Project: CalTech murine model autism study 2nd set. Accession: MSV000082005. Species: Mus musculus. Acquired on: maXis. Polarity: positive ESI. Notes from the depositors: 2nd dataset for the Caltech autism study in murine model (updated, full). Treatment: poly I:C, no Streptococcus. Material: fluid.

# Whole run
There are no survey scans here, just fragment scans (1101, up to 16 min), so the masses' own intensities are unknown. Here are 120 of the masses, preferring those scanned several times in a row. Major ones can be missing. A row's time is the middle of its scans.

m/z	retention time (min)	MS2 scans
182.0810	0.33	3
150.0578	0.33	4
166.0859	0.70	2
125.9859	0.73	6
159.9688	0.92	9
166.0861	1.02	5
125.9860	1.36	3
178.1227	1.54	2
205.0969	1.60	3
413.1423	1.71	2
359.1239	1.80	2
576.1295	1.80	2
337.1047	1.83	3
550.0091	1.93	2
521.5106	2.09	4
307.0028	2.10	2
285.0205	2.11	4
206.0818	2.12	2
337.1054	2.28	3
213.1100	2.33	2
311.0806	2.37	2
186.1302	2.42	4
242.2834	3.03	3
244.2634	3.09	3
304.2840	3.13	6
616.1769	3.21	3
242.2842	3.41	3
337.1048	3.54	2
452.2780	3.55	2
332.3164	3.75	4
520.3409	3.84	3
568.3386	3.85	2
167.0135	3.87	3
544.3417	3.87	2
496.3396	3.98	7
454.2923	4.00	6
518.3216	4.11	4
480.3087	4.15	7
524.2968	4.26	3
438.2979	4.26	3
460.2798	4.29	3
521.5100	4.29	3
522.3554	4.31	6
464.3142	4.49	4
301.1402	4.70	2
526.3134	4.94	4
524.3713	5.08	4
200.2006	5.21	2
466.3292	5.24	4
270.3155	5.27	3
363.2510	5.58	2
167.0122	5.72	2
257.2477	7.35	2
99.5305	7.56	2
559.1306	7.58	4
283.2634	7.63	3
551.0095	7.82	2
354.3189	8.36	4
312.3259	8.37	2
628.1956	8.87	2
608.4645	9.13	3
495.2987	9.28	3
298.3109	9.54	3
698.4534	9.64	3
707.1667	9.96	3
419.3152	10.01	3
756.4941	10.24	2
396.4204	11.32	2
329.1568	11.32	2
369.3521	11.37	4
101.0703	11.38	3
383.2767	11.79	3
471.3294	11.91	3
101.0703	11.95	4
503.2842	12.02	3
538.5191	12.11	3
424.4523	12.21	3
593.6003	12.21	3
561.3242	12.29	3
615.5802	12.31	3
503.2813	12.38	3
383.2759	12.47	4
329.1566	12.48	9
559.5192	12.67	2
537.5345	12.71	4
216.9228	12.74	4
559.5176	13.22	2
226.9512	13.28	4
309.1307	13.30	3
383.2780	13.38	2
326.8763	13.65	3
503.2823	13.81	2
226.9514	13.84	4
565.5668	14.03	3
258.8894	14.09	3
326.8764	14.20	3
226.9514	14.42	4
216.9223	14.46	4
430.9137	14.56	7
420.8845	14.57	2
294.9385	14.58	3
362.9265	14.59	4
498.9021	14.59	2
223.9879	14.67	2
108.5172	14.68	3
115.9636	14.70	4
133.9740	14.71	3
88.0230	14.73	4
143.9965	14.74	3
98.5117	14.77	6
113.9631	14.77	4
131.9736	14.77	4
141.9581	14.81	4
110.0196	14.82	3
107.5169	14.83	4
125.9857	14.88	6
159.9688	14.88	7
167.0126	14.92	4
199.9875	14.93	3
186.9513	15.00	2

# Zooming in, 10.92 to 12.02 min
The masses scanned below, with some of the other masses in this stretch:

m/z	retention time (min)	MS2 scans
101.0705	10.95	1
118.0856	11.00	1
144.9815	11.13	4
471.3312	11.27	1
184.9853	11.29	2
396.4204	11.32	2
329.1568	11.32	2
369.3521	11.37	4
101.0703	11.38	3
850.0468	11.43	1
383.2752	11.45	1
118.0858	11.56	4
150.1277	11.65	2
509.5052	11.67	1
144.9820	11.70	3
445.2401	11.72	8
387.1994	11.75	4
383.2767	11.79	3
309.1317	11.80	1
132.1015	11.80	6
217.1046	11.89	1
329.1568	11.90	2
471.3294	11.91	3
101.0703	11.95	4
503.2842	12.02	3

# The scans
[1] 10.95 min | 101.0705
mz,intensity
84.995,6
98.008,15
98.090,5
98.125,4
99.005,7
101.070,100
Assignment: Tentative composition C4H9N2O+.

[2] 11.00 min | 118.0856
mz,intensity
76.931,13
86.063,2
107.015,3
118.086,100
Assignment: Tentative composition C5H12NO2+. This scan alone may not settle the call.

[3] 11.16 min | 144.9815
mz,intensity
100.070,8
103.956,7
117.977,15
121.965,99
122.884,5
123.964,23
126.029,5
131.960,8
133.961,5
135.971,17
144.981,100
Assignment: Likely inorganic or metal-containing ion.

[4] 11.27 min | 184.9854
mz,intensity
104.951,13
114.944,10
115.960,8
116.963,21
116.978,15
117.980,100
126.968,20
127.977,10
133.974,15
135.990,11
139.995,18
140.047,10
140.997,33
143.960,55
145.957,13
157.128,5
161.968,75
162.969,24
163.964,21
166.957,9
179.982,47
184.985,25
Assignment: Likely inorganic or metal-containing ion.

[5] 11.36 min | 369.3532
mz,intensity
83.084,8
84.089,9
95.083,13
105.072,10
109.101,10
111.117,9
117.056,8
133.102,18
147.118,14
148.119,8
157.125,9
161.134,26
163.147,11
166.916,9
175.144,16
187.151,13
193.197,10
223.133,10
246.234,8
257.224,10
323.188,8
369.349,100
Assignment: Unknown.

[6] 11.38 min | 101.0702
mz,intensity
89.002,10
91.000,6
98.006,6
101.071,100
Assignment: Tentative composition C4H9N2O+. This scan alone may not settle the call.

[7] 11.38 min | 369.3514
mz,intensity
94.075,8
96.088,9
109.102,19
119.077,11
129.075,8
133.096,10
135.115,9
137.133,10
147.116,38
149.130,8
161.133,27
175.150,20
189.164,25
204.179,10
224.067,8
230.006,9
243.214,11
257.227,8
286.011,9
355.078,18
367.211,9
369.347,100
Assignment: Ranked ion formulas (unconfirmed): C27H45+, score 0.33.

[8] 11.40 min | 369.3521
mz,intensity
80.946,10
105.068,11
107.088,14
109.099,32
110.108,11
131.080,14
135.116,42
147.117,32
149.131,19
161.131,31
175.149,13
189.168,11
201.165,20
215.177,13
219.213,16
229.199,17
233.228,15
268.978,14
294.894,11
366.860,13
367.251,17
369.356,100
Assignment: No confident match or formula.

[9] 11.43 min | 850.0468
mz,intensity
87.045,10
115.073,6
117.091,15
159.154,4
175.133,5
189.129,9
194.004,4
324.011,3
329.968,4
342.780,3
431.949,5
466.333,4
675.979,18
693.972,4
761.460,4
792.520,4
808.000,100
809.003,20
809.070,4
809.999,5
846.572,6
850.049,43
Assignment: Neutral losses: C3H6 to 808.000.

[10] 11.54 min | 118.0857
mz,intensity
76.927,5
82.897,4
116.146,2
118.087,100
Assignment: Tentative composition C5H12NO2+.

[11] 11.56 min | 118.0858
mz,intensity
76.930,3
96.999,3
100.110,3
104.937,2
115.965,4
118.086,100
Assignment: Tentative composition C5H12NO2+.

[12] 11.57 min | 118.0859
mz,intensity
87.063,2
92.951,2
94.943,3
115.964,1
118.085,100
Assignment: Tentative composition C5H12NO2+.

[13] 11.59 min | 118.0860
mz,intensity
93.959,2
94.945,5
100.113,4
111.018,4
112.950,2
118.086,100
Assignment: Tentative composition C5H12NO2+.

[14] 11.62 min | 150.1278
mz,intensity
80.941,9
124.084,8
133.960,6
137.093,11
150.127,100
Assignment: Composition C10H16N+; not identified further.

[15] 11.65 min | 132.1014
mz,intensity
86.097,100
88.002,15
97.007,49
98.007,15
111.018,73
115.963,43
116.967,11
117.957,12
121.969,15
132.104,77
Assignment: Neutral losses: CH2O2 to 86.097.

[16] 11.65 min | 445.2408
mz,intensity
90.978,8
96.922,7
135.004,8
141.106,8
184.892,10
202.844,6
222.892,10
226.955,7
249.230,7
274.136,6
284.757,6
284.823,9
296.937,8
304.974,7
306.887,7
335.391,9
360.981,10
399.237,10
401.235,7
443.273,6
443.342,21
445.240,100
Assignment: Neutral losses: CH2O2 to 399.237.

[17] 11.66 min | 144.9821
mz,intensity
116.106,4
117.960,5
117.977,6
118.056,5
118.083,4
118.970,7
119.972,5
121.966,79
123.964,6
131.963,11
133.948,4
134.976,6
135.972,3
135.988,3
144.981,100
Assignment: Likely inorganic or metal-containing ion.

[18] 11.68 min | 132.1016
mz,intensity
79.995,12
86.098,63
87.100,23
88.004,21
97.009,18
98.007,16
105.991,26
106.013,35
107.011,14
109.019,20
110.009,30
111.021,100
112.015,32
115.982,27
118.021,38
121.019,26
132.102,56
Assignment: C6H14NO2+; most likely C6H13NO2 as [M+H]+. No structure assigned. Much of the strong signal is not assigned to this ion.

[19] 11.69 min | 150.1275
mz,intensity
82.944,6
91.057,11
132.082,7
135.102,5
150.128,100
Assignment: Composition C10H16N+; not identified further.

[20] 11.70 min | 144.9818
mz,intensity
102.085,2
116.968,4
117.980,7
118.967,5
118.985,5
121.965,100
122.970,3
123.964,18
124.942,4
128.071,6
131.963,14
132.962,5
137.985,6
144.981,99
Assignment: Likely inorganic or metal-containing ion.

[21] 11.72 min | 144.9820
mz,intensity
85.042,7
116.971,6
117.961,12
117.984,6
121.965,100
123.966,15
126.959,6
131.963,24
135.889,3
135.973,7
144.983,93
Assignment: Likely inorganic or metal-containing ion.

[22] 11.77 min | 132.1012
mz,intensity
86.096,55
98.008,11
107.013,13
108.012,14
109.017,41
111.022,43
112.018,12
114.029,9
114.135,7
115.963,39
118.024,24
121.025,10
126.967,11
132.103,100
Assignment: Composition C6H14NO2+; not identified further. This scan alone may not settle the call. Much of the strong signal is not assigned to this ion.

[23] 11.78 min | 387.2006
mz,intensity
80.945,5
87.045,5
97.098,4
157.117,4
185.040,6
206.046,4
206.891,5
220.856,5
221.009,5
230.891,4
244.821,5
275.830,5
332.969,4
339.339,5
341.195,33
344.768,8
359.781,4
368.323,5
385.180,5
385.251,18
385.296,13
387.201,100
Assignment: Neutral losses: CH2O2 to 341.195.

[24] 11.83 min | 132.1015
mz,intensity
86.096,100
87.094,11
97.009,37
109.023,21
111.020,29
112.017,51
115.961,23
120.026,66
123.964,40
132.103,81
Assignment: [M+H]+ of C6H13NO2; a weak lead is Leucine, CC(C)CC(N)C(=O)O or something close to it. Much of the strong signal is not assigned to this ion.

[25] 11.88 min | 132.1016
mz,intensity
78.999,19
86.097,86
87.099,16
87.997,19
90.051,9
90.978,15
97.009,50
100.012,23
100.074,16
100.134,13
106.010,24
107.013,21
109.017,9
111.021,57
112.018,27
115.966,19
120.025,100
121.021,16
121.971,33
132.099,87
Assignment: Neutral losses: CH2O2 to 86.097.

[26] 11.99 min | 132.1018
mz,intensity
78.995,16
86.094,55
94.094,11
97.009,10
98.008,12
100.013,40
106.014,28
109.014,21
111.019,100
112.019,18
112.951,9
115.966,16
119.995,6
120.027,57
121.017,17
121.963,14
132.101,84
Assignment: Composition C6H14NO2+; not identified further. Much of the strong signal is not assigned to this ion.

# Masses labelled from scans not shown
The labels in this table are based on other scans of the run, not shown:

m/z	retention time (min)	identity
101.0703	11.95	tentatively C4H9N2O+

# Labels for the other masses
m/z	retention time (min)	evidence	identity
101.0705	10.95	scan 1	tentatively C4H9N2O+
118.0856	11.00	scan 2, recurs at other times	tentatively C5H12NO2+ (perhaps background, or a peak's tail)
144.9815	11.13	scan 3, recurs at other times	probably an inorganic or metal-containing ion (perhaps background, or a peak's tail)
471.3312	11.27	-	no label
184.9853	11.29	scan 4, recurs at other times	probably an inorganic or metal-containing ion (perhaps background, or a peak's tail)
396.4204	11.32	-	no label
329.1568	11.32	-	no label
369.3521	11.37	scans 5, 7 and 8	no label
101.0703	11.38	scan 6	tentatively C4H9N2O+
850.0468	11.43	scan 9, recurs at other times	no label (perhaps background, or a peak's tail)
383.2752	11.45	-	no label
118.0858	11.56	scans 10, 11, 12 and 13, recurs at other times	tentatively C5H12NO2+ (perhaps background, or a peak's tail)
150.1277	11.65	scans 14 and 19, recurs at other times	probably C10H16N+ (perhaps background, or a peak's tail)
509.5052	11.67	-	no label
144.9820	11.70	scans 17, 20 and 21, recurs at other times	probably an inorganic or metal-containing ion (perhaps background, or a peak's tail)
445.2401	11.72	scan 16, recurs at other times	no label (perhaps background, or a peak's tail)
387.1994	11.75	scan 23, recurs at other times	no label (perhaps background, or a peak's tail)
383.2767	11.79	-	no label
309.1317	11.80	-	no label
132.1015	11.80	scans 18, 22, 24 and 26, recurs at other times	tentatively Leucine or an isomer, C6H13NO2 [M+H]+ (the spectrum may be mixed) (perhaps background, or a peak's tail)
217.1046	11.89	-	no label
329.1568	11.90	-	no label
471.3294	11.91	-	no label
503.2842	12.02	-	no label